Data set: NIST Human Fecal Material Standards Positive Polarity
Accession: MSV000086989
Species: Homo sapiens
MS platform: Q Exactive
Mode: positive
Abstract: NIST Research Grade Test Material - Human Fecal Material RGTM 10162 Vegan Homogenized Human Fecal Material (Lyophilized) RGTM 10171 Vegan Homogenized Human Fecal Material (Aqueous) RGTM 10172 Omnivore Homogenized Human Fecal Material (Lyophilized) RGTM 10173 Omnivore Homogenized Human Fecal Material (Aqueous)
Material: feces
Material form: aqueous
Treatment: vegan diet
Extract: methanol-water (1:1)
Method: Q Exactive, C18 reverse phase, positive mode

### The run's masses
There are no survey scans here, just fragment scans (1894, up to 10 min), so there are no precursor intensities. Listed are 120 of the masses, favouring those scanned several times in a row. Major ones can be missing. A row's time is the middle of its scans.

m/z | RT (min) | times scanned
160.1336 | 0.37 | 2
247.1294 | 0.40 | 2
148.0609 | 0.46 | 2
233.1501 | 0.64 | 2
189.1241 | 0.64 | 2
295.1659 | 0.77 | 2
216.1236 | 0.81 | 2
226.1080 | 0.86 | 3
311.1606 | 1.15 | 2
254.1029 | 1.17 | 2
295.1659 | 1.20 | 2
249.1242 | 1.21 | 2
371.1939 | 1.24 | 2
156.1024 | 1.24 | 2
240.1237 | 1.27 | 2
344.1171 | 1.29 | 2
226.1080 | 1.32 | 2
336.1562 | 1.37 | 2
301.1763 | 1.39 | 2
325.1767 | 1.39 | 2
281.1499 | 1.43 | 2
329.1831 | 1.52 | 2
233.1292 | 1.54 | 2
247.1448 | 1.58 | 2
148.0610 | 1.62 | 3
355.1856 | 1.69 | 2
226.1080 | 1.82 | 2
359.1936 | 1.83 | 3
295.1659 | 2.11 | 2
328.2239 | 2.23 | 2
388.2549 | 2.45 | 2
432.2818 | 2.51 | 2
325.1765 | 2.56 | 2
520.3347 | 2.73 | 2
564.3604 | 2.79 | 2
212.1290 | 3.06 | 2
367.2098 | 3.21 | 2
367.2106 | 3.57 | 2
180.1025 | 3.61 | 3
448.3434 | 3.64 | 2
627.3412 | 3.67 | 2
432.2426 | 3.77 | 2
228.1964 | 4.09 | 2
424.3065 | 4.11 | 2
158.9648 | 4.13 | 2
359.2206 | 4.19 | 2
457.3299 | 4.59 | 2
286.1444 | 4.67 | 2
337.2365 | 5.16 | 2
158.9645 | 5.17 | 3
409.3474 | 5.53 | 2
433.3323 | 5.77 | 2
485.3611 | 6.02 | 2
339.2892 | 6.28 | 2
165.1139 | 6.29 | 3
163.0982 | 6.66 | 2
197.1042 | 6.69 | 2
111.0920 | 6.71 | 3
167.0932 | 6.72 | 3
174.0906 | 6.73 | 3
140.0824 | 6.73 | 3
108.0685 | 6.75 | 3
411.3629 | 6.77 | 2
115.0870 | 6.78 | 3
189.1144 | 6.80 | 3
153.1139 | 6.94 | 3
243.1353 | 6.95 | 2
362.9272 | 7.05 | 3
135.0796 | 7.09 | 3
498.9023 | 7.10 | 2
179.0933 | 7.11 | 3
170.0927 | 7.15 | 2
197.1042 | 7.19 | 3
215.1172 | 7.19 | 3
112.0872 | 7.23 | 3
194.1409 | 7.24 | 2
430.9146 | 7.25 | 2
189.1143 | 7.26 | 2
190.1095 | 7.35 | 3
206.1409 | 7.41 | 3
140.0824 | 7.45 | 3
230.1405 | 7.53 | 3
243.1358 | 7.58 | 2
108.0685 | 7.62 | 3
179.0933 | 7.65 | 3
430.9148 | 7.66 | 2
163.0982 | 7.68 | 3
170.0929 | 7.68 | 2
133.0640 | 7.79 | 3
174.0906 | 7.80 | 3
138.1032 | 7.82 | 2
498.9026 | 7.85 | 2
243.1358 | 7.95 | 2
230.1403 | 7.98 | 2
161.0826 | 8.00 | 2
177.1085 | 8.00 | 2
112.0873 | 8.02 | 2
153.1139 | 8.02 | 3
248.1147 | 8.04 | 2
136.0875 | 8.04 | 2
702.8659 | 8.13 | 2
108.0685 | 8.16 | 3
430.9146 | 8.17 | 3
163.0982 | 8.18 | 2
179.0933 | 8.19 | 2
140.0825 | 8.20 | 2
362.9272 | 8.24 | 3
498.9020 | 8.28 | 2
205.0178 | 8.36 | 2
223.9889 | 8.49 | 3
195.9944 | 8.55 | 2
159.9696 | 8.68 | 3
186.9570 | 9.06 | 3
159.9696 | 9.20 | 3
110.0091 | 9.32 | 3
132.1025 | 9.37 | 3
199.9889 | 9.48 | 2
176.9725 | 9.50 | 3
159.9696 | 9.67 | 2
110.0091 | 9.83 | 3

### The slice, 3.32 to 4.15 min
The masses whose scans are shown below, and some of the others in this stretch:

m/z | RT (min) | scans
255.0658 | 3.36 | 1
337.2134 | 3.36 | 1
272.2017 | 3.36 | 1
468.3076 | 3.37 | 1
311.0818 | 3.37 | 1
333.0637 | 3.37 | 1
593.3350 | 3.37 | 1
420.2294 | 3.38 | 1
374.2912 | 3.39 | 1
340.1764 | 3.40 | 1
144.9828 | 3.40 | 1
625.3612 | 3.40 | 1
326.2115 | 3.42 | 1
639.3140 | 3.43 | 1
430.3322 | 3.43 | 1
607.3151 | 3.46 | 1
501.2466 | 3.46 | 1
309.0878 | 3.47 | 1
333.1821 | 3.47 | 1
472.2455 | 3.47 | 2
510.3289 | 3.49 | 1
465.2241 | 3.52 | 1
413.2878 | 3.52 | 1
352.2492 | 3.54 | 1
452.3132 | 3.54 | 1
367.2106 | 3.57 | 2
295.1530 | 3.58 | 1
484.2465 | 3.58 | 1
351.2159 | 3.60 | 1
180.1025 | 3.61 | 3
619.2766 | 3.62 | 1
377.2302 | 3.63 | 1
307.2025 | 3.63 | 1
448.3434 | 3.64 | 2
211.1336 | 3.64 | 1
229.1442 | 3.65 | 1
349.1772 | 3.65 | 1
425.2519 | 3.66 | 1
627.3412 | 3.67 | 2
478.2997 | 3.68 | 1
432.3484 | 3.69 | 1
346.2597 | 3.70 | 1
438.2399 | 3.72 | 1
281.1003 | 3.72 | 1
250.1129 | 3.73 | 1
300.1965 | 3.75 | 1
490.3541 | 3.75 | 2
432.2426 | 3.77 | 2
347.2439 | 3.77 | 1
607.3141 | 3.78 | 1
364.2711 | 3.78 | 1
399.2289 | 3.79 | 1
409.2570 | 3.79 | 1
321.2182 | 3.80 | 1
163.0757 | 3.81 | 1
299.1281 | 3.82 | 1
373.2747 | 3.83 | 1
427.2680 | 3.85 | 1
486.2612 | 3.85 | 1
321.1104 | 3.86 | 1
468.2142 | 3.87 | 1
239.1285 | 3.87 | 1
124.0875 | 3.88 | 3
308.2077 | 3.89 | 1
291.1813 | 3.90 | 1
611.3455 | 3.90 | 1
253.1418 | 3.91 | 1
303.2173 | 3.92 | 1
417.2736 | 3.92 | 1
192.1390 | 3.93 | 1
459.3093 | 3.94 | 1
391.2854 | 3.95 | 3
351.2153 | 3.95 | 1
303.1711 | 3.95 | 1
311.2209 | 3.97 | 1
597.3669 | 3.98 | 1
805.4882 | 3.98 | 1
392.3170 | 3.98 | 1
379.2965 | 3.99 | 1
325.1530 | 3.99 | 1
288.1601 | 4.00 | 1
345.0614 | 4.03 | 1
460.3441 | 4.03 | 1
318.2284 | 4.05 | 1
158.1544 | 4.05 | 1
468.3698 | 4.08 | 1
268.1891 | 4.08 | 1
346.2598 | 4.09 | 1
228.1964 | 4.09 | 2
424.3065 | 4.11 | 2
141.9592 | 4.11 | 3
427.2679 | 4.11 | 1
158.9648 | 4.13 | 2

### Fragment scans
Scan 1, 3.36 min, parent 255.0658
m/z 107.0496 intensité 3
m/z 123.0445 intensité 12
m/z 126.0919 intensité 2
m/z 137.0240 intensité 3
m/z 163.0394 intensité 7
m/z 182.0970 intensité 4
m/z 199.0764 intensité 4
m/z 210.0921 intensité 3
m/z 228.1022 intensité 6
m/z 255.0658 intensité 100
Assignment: [M+H]+ of C15H10O4; a weak lead is Hispidol, O=C1C(=Cc2ccc(O)cc2)Oc2cc(O)ccc21 or something close to it.
Candidates for C15H10O4 [M+H]+, with the chance of each: Hispidol, O=C1C(=Cc2ccc(O)cc2)Oc2cc(O)ccc21, p=0.15; Daidzein, O=c1c(-c2ccc(O)cc2)coc2cc(O)ccc12, p=0.03; something else, p=0.82
Peak assignments: m/z 107.0496 C7H7O+; m/z 123.0445 C7H7O2+; m/z 137.0240 C7H5O3+; m/z 163.0394 C9H7O3+ loss of C6H4O; m/z 199.0764 C13H11O2+ loss of C2O2; m/z 255.0658 precursor

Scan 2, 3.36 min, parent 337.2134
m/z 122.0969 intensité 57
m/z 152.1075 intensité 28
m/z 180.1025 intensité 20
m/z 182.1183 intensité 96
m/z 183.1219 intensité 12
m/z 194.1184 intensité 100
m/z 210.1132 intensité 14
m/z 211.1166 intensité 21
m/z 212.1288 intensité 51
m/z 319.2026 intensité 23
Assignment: Ion C18H29N2O4+, likely [M+H]+ of C18H28N2O4; structure open. This scan alone may not settle the call.
Peak assignments: m/z 122.0969 C8H12N+; m/z 152.1075 C9H14NO+; m/z 180.1025 C10H14NO2+; m/z 182.1183 C10H16NO2+; m/z 194.1184 C11H16NO2+; m/z 210.1132 C11H16NO3+; m/z 212.1288 C11H18NO3+; m/z 319.2026 C18H27N2O3+ loss of H2O

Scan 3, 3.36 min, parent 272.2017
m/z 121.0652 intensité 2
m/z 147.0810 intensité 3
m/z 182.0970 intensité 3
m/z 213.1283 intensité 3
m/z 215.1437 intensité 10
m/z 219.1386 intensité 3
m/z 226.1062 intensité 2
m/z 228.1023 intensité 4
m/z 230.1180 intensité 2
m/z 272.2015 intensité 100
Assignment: Likely Dextromethorphan, COc1ccc2c(c1)C13CCCCC1C(C2)N(C)CC3 or a close isomer (C18H25NO, [M+H]+).
Candidates for C18H25NO [M+H]+, with the chance of each: Dextromethorphan, COc1ccc2c(c1)C13CCCCC1C(C2)N(C)CC3, p=0.34; COc1ccc2c(c1)CC1N(C)CCC13CCCCC23, p=0.04; CC1CCCC23CCN(C)C(Cc4ccc(O)cc42)C13, p=0.03; something else, p=0.59
Peak assignments: m/z 121.0652 C8H9O+; m/z 147.0810 C10H11O+; m/z 213.1283 C15H17O+ loss of C3H9N; m/z 215.1437 C15H19O+ loss of C3H7N; m/z 272.2015 precursor

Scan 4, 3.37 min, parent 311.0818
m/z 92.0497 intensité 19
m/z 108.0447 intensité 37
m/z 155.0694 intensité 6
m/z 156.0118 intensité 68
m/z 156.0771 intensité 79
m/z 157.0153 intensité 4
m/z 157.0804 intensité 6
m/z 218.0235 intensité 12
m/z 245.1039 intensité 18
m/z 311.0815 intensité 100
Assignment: [M+H]+, C12H14N4O4S, COc1cc(NS(=O)(=O)c2ccc(N)cc2)nc(OC)n1, Sulfadimethoxine [level 2] Alternative with the same formula: Sulfadoxine (COc1ncnc(NS(=O)(=O)c2ccc(N)cc2)c1OC). Class: Benzenoids > Benzene and substituted derivatives.
Peak assignments: m/z 92.0497 C6H6N+; m/z 108.0447 C6H6NO+; m/z 156.0118 C6H6NO2S+; m/z 156.0771 C6H10N3O2+; m/z 218.0235 C6H8N3O4S+ loss of C6H7N; m/z 245.1039 C12H13N4O2+ loss of H2O2S; m/z 311.0815 precursor

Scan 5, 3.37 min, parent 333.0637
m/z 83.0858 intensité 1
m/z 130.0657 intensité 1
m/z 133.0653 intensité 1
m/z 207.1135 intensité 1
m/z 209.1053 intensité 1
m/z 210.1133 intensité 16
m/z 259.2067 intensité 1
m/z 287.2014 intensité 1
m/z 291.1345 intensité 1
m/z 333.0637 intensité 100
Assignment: Appears at about the same time as scan 4, and together they fit one molecule, C12H14N4O4S, as [M+H]+ there and [M+Na]+ here. So this ion is probably C12H14N4NaO4S+.

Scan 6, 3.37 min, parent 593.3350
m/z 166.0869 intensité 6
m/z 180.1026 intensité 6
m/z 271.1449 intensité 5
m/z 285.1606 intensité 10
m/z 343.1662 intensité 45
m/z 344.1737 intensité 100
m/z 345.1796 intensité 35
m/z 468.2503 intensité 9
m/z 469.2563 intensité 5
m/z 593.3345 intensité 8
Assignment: Ion C33H45N4O6+, likely [M+H]+ of C33H44N4O6; structure open. Likely class: Tetrapyrroles and derivatives.
Candidates for C33H44N4O6 [M+H]+, with the chance of each: CCC1=C(C)C(Cc2[nH]c(C=C3N=C(CC4NC(=O)C(C)C4CC)C(C)=C3CCC(=O)O)c(CCC(=O)O)c2C)NC1=O (in silico), p=0.16; something else, p=0.84
Peak assignments: m/z 166.0869 C9H12NO2+; m/z 180.1026 C10H14NO2+; m/z 271.1449 C16H19N2O2+; m/z 285.1606 C17H21N2O2+; m/z 343.1662 C19H23N2O4+; m/z 344.1737 C19H24N2O4+•; m/z 468.2503 C26H34N3O5+; m/z 593.3345 precursor

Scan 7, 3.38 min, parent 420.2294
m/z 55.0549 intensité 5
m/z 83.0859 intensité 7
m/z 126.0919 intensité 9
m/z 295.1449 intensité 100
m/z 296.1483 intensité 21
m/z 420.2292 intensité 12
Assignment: Ion C25H30N3O3+, likely [M+H]+ of C25H29N3O3; structure open.
Peak assignments: m/z 55.0549 C4H7+; m/z 83.0859 C6H11+; m/z 126.0919 C7H12NO+; m/z 295.1449 C18H19N2O2+; m/z 420.2292 precursor

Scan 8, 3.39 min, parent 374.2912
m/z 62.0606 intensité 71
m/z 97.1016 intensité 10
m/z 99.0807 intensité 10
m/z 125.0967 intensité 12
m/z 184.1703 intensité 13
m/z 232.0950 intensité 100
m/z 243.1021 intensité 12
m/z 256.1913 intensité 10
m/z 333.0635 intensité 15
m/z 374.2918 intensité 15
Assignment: Ion formula probably C20H40NO5+.
Peak assignments: m/z 62.0606 C2H8NO+; m/z 97.1016 C7H13+; m/z 99.0807 C6H11O+; m/z 125.0967 C8H13O+; m/z 184.1703 C11H22NO+; m/z 256.1913 C14H26NO3+; m/z 374.2918 precursor

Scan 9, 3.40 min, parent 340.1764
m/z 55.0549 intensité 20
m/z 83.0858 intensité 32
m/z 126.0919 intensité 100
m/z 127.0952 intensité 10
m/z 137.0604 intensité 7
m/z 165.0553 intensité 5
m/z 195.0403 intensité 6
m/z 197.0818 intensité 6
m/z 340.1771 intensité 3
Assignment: Ion formula probably C17H26NO6+.
Peak assignments: m/z 55.0549 C4H7+; m/z 83.0858 C6H11+; m/z 126.0919 C7H12NO+; m/z 137.0604 C8H9O2+; m/z 165.0553 C9H9O3+; m/z 197.0818 C10H13O4+; m/z 340.1771 precursor

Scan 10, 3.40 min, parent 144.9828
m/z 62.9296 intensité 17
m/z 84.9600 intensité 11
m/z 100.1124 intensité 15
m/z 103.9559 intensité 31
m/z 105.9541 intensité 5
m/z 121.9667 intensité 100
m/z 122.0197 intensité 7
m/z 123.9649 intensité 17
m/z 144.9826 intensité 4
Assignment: Reads as inorganic or metal-containing ion.

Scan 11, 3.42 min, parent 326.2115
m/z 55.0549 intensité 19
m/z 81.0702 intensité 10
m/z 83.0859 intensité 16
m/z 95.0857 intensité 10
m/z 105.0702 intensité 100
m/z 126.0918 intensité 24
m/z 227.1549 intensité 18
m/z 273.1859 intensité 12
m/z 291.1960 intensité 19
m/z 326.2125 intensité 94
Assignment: Ion C21H28NO2+, likely [M+H]+ of C21H27NO2; structure open. This scan alone may not settle the call.
Peak assignments: m/z 55.0549 C4H7+; m/z 81.0702 C6H9+; m/z 83.0859 C6H11+; m/z 95.0857 C7H11+; m/z 105.0702 C8H9+; m/z 126.0918 C7H12NO+; m/z 273.1859 C18H25O2+ loss of C3H3N; m/z 326.2125 precursor

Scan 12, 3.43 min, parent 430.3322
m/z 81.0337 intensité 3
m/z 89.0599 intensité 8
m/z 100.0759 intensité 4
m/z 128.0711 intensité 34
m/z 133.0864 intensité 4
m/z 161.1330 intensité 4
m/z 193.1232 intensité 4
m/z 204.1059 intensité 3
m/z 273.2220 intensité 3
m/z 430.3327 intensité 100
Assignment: The ion is C27H44NO3+.
Peak assignments: m/z 81.0337 C5H5O+; m/z 100.0759 C5H10NO+; m/z 128.0711 C6H10NO2+; m/z 161.1330 C12H17+; m/z 193.1232 C12H17O2+; m/z 273.2220 C19H29O+; m/z 430.3327 precursor

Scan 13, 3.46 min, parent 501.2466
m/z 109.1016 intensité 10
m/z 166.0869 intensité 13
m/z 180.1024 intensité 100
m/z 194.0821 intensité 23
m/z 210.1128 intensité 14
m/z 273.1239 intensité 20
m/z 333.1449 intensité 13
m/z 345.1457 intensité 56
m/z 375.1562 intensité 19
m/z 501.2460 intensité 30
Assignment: Ion formula probably C26H38NaO8+. This ion alone may not settle the call. Much of the strong signal is not assigned to this ion.

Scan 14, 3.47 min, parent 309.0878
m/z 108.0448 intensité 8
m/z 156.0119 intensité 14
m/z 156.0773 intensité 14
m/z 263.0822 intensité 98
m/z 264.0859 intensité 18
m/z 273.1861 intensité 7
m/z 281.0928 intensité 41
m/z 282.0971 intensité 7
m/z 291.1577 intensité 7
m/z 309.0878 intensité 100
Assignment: [M+H]+ of C17H12N2O4, probably Flazin, O=C(O)c1cc2c([nH]c3ccccc32)c(-c2ccc(CO)o2)n1. Likely class: Harmala alkaloids.
Candidates for C17H12N2O4 [M+H]+, with the chance of each: Flazin, O=C(O)c1cc2c([nH]c3ccccc32)c(-c2ccc(CO)o2)n1, p=0.77; something else, p=0.23
Peak assignments: m/z 108.0448 C6H6NO+; m/z 263.0822 C16H11N2O2+ loss of CH2O2; m/z 281.0928 C16H13N2O3+ loss of CO; m/z 309.0878 precursor

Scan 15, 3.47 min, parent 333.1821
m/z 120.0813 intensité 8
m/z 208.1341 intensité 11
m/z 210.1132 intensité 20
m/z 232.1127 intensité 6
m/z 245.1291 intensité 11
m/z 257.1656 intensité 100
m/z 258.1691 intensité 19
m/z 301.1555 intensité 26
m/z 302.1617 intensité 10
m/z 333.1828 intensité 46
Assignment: Ion C18H25N2O4+, likely [M+H]+ of C18H24N2O4; structure open. This scan alone may not settle the call.
Peak assignments: m/z 120.0813 C8H10N+; m/z 208.1341 C12H18NO2+; m/z 210.1132 C11H16NO3+; m/z 232.1127 C17H14N+; m/z 245.1291 C14H17N2O2+ loss of C4H8O2; m/z 257.1656 C16H21N2O+ loss of C2H4O3; m/z 301.1555 C17H21N2O3+ loss of CH4O; m/z 333.1828 precursor

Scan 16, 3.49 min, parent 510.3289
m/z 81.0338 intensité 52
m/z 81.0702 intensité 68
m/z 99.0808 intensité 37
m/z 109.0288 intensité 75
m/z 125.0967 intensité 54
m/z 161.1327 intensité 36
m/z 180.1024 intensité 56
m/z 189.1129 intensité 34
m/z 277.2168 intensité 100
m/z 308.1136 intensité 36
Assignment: Ion formula probably C24H48NO10+. This scan alone may not settle the call.
Peak assignments: m/z 81.0338 C5H5O+; m/z 81.0702 C6H9+; m/z 99.0808 C6H11O+; m/z 109.0288 C6H5O2+; m/z 125.0967 C8H13O+; m/z 161.1327 C12H17+; m/z 180.1024 C10H14NO2+; m/z 189.1129 C9H17O4+; m/z 277.2168 C18H29O2+

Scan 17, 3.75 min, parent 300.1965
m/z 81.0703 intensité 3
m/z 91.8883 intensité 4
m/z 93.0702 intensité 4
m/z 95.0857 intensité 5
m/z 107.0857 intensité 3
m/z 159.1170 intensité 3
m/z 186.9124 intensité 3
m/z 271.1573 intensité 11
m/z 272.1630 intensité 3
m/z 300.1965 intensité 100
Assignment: Ion C19H26NO2+, likely [M+H]+ of C19H25NO2; structure open.
Peak assignments: m/z 81.0703 C6H9+; m/z 93.0702 C7H9+; m/z 95.0857 C7H11+; m/z 107.0857 C8H11+; m/z 159.1170 C12H15+; m/z 271.1573 C17H21NO2+•; m/z 300.1965 precursor

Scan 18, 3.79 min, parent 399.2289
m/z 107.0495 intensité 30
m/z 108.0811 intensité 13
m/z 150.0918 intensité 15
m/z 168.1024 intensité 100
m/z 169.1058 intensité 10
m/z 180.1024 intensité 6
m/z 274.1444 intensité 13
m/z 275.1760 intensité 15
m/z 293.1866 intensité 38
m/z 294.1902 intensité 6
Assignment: Ion C23H31N2O4+, likely [M+H]+ of C23H30N2O4; structure open.
Peak assignments: m/z 107.0495 C7H7O+; m/z 108.0811 C7H10N+; m/z 150.0918 C9H12NO+; m/z 168.1024 C9H14NO2+; m/z 180.1024 C10H14NO2+; m/z 274.1444 C16H20NO3+; m/z 275.1760 C16H23N2O2+; m/z 293.1866 C16H25N2O3+

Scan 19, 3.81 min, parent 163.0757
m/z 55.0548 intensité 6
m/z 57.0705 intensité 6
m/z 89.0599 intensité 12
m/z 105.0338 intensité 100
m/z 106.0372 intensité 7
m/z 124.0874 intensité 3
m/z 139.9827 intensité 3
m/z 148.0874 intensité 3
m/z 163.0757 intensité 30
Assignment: The ion is C10H11O2+. Possibly formed in the source.
Peak assignments: m/z 55.0548 C4H7+; m/z 105.0338 C7H5O+ loss of C3H6O; m/z 163.0757 precursor

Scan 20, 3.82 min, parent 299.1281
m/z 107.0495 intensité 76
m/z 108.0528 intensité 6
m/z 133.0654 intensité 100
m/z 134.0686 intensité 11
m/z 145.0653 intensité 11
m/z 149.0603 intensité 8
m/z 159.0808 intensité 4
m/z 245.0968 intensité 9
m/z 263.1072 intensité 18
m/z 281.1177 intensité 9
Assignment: Enterolactone, C18H18O4, [M+H]+, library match (level 2). SMILES O=C1OCC(Cc2cccc(O)c2)C1Cc1cccc(O)c1. Compound class: Lignans, neolignans and related compounds / Furanoid lignans.
Peak assignments: m/z 107.0495 C7H7O+ (piece *Cc1cccc(O)c1); m/z 133.0654 C9H9O+; m/z 145.0653 C10H9O+; m/z 149.0603 C9H9O2+; m/z 159.0808 C11H11O+; m/z 245.0968 C18H13O+ loss of 3 H2O; m/z 263.1072 C18H15O2+ loss of 2 H2O; m/z 281.1177 C18H17O3+ loss of H2O

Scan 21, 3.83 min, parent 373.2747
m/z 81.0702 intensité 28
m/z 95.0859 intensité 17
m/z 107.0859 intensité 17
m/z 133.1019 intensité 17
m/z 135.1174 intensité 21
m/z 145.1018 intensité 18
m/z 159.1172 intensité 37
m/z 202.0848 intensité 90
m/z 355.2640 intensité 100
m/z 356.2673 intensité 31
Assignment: The ion is C24H37O3+. Likely class: Steroids and steroid derivatives.
Peak assignments: m/z 81.0702 C6H9+; m/z 95.0859 C7H11+; m/z 107.0859 C8H11+; m/z 133.1019 C10H13+; m/z 135.1174 C10H15+; m/z 145.1018 C11H13+; m/z 159.1172 C12H15+; m/z 355.2640 C24H35O2+ loss of H2O

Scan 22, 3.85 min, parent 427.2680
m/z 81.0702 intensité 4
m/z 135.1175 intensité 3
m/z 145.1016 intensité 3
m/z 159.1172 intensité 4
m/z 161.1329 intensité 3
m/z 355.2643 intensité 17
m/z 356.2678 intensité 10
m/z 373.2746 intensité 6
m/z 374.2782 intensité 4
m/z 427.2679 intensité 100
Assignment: The ion is C21H40NaO7+. This ion alone may not settle the call.

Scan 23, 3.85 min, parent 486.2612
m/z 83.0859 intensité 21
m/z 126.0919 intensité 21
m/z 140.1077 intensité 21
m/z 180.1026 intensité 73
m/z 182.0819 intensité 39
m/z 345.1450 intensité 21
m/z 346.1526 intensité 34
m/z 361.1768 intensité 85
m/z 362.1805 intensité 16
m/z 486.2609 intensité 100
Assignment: Ion C26H36N3O6+, likely [M+H]+ of C26H35N3O6; structure open.
Peak assignments: m/z 83.0859 C6H11+; m/z 126.0919 C7H12NO+; m/z 140.1077 C8H14NO+; m/z 180.1026 C10H14NO2+; m/z 182.0819 C9H12NO3+; m/z 345.1450 C18H21N2O5+; m/z 346.1526 C18H22N2O5+•; m/z 361.1768 C19H25N2O5+; m/z 486.2609 precursor

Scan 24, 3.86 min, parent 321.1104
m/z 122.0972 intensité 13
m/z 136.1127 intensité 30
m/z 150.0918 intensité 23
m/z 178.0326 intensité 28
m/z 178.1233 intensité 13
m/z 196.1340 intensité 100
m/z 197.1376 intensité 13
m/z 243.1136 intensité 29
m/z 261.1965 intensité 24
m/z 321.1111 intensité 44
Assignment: Appears at about the same time as scan 20, and together they fit one molecule, C18H18O4, as [M+H]+ there and [M+Na]+ here. The ion is then C18H18NaO4+.

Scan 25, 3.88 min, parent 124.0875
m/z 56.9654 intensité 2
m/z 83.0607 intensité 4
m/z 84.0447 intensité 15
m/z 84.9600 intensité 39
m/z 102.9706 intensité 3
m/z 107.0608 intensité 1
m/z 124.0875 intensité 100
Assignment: The ion is C6H10N3+. Possibly formed in the source.

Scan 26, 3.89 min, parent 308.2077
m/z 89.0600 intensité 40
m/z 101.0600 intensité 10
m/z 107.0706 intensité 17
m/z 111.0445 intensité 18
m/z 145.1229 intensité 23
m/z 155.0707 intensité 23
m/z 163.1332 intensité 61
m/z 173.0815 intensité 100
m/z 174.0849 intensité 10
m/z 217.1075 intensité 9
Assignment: The ion is C14H30NO6+.
Peak assignments: m/z 89.0600 C4H9O2+; m/z 101.0600 C5H9O2+; m/z 107.0706 C4H11O3+; m/z 111.0445 C6H7O2+; m/z 145.1229 C8H17O2+; m/z 155.0707 C8H11O3+; m/z 163.1332 C8H19O3+

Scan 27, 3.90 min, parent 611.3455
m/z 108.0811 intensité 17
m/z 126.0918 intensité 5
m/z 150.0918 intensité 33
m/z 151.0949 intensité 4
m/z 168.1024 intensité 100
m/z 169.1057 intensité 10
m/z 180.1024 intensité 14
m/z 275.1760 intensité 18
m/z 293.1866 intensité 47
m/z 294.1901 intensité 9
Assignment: Ion formula probably C33H47N4O7+. Likely class: Tetrapyrroles and derivatives.
Peak assignments: m/z 108.0811 C7H10N+; m/z 126.0918 C7H12NO+; m/z 150.0918 C9H12NO+; m/z 168.1024 C9H14NO2+; m/z 180.1024 C10H14NO2+; m/z 275.1760 C16H23N2O2+; m/z 293.1866 C16H25N2O3+

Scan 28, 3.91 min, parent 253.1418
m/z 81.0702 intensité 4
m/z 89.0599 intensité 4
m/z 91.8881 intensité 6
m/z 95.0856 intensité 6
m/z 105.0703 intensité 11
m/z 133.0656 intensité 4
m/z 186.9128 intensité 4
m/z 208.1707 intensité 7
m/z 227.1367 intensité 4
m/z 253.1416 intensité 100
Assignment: Ion formula probably C12H22NaO4+. This spectrum alone may not be enough to confirm it.
Peak assignments: m/z 81.0702 C6H9+; m/z 89.0599 C4H9O2+; m/z 95.0856 C7H11+; m/z 105.0703 C8H9+; m/z 133.0656 C9H9O+; m/z 253.1416 precursor

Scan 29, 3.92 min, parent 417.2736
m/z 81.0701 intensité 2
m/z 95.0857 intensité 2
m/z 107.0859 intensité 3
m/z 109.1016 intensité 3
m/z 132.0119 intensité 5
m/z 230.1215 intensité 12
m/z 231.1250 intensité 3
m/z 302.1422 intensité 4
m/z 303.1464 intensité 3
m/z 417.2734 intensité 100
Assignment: Ion C22H38N2NaO4+, likely [M+Na]+ of C22H38N2O4; structure open. This ion alone may not settle the call.
Peak assignments: m/z 81.0701 C6H9+; m/z 95.0857 C7H11+; m/z 107.0859 C8H11+; m/z 109.1016 C8H13+; m/z 417.2734 precursor

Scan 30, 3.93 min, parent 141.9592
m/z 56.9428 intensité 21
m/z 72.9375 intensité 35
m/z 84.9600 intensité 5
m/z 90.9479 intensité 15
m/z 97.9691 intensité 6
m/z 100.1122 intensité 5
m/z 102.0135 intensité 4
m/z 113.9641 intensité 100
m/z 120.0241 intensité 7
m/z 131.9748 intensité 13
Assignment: Reads as inorganic or metal-containing ion.

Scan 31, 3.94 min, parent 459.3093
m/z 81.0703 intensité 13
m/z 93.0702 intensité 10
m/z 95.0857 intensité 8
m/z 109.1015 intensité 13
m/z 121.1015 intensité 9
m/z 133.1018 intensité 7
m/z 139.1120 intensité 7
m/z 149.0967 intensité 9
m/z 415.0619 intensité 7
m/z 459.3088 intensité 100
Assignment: Ion C26H44NaO5+, likely [M+Na]+ of C26H44O5; structure open. This ion alone may not settle the call.
Peak assignments: m/z 81.0703 C6H9+; m/z 93.0702 C7H9+; m/z 95.0857 C7H11+; m/z 109.1015 C8H13+; m/z 121.1015 C9H13+; m/z 133.1018 C10H13+; m/z 139.1120 C9H15O+; m/z 149.0967 C10H13O+; m/z 459.3088 precursor

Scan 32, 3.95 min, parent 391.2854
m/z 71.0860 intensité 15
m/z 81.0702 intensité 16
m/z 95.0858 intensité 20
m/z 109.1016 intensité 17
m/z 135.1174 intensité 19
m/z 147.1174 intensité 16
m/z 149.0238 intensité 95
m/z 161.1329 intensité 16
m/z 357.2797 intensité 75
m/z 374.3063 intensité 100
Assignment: Ion formula probably C24H39O4+.
Peak assignments: m/z 71.0860 C5H11+; m/z 81.0702 C6H9+; m/z 95.0858 C7H11+; m/z 109.1016 C8H13+; m/z 135.1174 C10H15+; m/z 147.1174 C11H15+; m/z 149.0238 C8H5O3+; m/z 161.1329 C12H17+

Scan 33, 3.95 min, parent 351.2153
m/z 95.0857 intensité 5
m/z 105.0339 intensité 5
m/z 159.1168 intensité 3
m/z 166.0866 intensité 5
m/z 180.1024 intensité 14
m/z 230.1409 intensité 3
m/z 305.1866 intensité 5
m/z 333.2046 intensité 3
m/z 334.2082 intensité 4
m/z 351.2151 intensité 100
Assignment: Ion formula probably C18H32NaO5+. This ion alone may not settle the call.

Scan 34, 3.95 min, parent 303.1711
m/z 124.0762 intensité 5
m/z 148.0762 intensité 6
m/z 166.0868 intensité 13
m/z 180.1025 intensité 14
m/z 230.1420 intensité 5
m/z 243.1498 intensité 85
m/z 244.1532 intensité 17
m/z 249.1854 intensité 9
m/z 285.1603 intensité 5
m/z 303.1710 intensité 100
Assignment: [M+H]+ of C17H22N2O3; a weak lead is CCC1=C(C)C(=O)NC1=Cc1[nH]c(C)c(CCC(=O)O)c1C or something close to it. Likely class: Tetrapyrroles and derivatives.
Candidates for C17H22N2O3 [M+H]+, with the chance of each: CCC1=C(C)C(=O)NC1=Cc1[nH]c(C)c(CCC(=O)O)c1C, p=0.29; CCC1=C(CC)C(=Cc2[nH]cc(CCC(=O)O)c2C)NC1=O, p=0.05; CCC1=C(C)C(=O)NC1=Cc1cc(C)c(CCCC(=O)O)[nH]1, p=0.04; something else, p=0.62
Peak assignments: m/z 124.0762 C7H10NO+; m/z 148.0762 C9H10NO+; m/z 166.0868 C9H12NO2+; m/z 180.1025 C10H14NO2+; m/z 243.1498 C15H19N2O+ loss of C2H4O2; m/z 285.1603 C17H21N2O2+ loss of H2O; m/z 303.1710 precursor

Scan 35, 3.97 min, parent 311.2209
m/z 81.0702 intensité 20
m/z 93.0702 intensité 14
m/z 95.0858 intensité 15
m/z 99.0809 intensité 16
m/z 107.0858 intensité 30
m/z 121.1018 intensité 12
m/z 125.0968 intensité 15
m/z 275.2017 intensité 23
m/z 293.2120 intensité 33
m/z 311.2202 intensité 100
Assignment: Fragments with one fitting formula: 125.0968 C8H13O+, 121.1018 C9H13+, 107.0858 C8H11+, 99.0809 C6H11O+, 95.0858 C7H11+, 93.0702 C7H9+, 81.0702 C6H9+. Formula: undetermined. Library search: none.

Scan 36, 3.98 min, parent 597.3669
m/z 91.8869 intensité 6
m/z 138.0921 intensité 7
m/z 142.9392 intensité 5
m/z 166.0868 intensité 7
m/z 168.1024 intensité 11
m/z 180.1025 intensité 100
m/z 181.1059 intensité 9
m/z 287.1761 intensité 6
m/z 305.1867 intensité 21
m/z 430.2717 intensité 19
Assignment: Tentatively Stercobilinogen, CCC1C(=O)NC(Cc2[nH]c(Cc3[nH]c(CC4NC(=O)C(C)C4CC)c(C)c3CCC(=O)O)c(CCC(=O)O)c2C)C1C (C33H48N4O6, [M+H]+). Likely class: Tetrapyrroles and derivatives.
Candidates for C33H48N4O6 [M+H]+, with the chance of each: Stercobilinogen, CCC1C(=O)NC(Cc2[nH]c(Cc3[nH]c(CC4NC(=O)C(C)C4CC)c(C)c3CCC(=O)O)c(CCC(=O)O)c2C)C1C, p=0.59; something else, p=0.41
Peak assignments: m/z 138.0921 C8H12NO+; m/z 166.0868 C9H12NO2+; m/z 168.1024 C9H14NO2+; m/z 180.1025 C10H14NO2+; m/z 287.1761 C17H23N2O2+; m/z 305.1867 C17H25N2O3+; m/z 430.2717 C24H36N3O4+

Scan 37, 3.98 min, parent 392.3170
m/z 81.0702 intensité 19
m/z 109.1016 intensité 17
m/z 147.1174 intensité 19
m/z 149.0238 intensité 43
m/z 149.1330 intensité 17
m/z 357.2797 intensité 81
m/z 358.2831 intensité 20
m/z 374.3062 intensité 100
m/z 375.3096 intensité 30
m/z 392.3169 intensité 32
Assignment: [M+H]+ of C24H41NO3; a weak lead is CC(CCC(=O)O)C1CCC2C3C(O)CC4CC(N)CCC4(C)C3CCC12C or something close to it. Likely class: Steroids and steroid derivatives.
Candidates for C24H41NO3 [M+H]+, with the chance of each: CC(CCC(=O)O)C1CCC2C3C(O)CC4CC(N)CCC4(C)C3CCC12C, p=0.12; CC(CCC(=O)O)C1CCC2C3CCC4CC(N)CCC4(C)C3CC(O)C12C, p=0.08; something else, p=0.80
Peak assignments: m/z 81.0702 C6H9+; m/z 109.1016 C8H13+; m/z 147.1174 C11H15+; m/z 149.0238 C8H5O3+; m/z 149.1330 C11H17+; m/z 357.2797 C24H37O2+ loss of H2O + NH3; m/z 374.3062 C24H40NO2+ loss of H2O; m/z 392.3169 precursor

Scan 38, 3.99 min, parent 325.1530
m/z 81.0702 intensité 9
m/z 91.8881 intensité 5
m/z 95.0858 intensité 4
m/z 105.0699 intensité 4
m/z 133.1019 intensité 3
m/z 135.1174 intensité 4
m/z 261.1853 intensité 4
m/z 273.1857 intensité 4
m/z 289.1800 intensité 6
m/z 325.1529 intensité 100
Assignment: Elutes with scan 34, and together they fit one molecule, C17H22N2O3, as [M+H]+ there and [M+Na]+ here. So this ion is probably C17H22N2NaO3+.
Peak assignments: m/z 81.0702 C6H9+; m/z 95.0858 C7H11+; m/z 105.0699 C8H9+; m/z 133.1019 C10H13+; m/z 135.1174 C10H15+; m/z 325.1529 precursor

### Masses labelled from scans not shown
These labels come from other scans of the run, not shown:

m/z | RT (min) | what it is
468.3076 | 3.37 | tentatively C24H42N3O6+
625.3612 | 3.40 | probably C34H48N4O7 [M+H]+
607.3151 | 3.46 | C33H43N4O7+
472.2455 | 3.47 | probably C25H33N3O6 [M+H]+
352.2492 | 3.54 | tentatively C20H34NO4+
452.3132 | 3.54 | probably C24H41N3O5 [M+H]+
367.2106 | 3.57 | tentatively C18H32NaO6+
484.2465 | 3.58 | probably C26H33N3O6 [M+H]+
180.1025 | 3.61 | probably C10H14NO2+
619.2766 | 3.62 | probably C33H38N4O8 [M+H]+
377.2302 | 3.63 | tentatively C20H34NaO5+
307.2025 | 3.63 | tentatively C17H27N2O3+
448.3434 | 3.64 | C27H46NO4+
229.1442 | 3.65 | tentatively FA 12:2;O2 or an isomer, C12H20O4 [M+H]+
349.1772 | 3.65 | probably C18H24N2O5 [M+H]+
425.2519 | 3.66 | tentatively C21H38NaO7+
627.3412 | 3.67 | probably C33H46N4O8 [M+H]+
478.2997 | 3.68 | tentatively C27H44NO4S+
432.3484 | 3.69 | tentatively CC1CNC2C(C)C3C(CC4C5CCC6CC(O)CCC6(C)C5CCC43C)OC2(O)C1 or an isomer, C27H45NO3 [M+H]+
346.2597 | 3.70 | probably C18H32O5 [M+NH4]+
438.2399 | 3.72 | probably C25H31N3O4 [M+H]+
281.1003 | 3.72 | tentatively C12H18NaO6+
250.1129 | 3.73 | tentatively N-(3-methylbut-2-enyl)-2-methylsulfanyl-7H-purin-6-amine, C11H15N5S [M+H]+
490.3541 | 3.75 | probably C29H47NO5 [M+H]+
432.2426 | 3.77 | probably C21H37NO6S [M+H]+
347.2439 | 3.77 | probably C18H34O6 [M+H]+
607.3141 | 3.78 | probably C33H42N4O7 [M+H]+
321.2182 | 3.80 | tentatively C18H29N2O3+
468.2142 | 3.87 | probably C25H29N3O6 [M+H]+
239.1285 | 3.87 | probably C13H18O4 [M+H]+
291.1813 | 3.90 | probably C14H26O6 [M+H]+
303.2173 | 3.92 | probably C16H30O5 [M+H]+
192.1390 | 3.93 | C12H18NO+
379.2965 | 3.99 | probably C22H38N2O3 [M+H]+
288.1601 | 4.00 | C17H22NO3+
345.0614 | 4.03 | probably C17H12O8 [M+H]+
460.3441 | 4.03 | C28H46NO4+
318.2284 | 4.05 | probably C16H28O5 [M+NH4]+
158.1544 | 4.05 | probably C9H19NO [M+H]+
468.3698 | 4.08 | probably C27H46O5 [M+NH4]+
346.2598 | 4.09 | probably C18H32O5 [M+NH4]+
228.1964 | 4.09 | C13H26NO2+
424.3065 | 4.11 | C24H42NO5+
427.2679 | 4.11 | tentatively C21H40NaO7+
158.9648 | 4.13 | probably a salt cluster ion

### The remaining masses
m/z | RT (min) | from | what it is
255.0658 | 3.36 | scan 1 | tentatively Hispidol or an isomer, C15H10O4 [M+H]+
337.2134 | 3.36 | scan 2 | probably C18H28N2O4 [M+H]+
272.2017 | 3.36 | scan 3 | likely Dextromethorphan or an isomer, C18H25NO [M+H]+
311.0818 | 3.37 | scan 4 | putatively Sulfadimethoxine or an isomer, C12H14N4O4S [M+H]+, often an added standard
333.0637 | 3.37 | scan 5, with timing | probably [M+Na]+ of the molecule that gives 311.0818 (putatively Sulfadimethoxine or an isomer), often an added standard
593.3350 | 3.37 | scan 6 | probably C33H44N4O6 [M+H]+
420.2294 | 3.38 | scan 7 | probably C25H29N3O3 [M+H]+
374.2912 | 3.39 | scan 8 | tentatively C20H40NO5+
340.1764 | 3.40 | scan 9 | tentatively C17H26NO6+
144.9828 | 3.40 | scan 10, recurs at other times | probably an inorganic or metal-containing ion (perhaps background, or a peak's tail)
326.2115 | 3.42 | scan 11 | probably C21H27NO2 [M+H]+
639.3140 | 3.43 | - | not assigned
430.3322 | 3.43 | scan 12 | C27H44NO3+
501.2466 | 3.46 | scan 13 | tentatively C26H38NaO8+ (the spectrum may be mixed)
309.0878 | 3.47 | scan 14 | likely Flazin, C17H12N2O4 [M+H]+
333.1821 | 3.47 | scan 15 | probably C18H24N2O4 [M+H]+
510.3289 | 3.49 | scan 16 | tentatively C24H48NO10+
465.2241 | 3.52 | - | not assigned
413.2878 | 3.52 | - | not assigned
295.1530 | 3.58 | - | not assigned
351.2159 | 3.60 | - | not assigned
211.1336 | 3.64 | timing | probably [M+H-H2O]+ of the molecule that gives 229.1442 (tentatively FA 12:2;O2 or an isomer)
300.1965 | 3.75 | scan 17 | probably C19H25NO2 [M+H]+
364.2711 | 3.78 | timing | probably [M+NH4]+ of the molecule that gives 347.2439 (C18H34O6)
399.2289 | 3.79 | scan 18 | probably C23H30N2O4 [M+H]+
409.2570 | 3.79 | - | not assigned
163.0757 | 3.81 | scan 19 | C10H11O2+
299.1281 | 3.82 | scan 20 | putatively Enterolactone, C18H18O4 [M+H]+
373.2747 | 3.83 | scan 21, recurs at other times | C24H37O3+ (perhaps background, or a peak's tail)
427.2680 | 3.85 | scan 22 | probably C21H40NaO7+
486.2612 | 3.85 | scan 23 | probably C26H35N3O6 [M+H]+
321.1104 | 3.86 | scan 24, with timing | probably [M+Na]+ of the molecule that gives 299.1281 (putatively Enterolactone)
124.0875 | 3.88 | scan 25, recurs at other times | probably C6H10N3+ (perhaps background, or a peak's tail)
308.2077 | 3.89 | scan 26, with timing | probably [M+NH4]+ of the molecule that gives 291.1813 (C14H26O6)
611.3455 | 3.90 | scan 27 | tentatively C33H47N4O7+
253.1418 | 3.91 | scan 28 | tentatively C12H22NaO4+
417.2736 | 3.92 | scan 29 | probably C22H38N2O4 [M+Na]+
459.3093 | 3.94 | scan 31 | probably C26H44O5 [M+Na]+
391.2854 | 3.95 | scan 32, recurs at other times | tentatively C24H39O4+ (perhaps background, or a peak's tail)
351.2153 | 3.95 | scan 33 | tentatively C18H32NaO5+
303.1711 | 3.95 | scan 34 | tentatively CCC1=C(C)C(=O)NC1=Cc1[nH]c(C)c(CCC(=O)O)c1C or an isomer, C17H22N2O3 [M+H]+
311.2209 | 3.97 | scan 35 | not assigned
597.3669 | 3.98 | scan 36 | tentatively Stercobilinogen, C33H48N4O6 [M+H]+
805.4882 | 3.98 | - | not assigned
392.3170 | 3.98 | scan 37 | tentatively CC(CCC(=O)O)C1CCC2C3C(O)CC4CC(N)CCC4(C)C3CCC12C or an isomer, C24H41NO3 [M+H]+
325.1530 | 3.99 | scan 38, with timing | probably [M+Na]+ of the molecule that gives 303.1711 (tentatively CCC1=C(C)C(=O)NC1=Cc1[nH]c(C)c(CCC(=O)O)c1C or an isomer)
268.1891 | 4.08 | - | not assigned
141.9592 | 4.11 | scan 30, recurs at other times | probably an inorganic or metal-containing ion (perhaps background, or a peak's tail)

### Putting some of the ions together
- At 3.37 min, 2 masses probably come from one molecule, putatively Sulfadimethoxine or an isomer (C12H14N4O4S), often an added standard: 311.0818 [M+H]+ and 333.0637 [M+Na]+.
- At 3.65 min, 2 masses probably come from one molecule, tentatively FA 12:2;O2 or an isomer (C12H20O4): 229.1442 [M+H]+ and 211.1336 [M+H-H2O]+.
- At 3.77 min, 2 masses probably come from one molecule, C18H34O6: 347.2439 [M+H]+ and 364.2711 [M+NH4]+.
- At 3.82 min, 2 masses probably come from one molecule, putatively Enterolactone (C18H18O4): 299.1281 [M+H]+ and 321.1104 [M+Na]+.
- At 3.90 min, 2 masses probably come from one molecule, C14H26O6: 291.1813 [M+H]+ and 308.2077 [M+NH4]+.
- At 3.95 min, 2 masses probably come from one molecule, tentatively CCC1=C(C)C(=O)NC1=Cc1[nH]c(C)c(CCC(=O)O)c1C or an isomer (C17H22N2O3): 303.1711 [M+H]+ and 325.1530 [M+Na]+.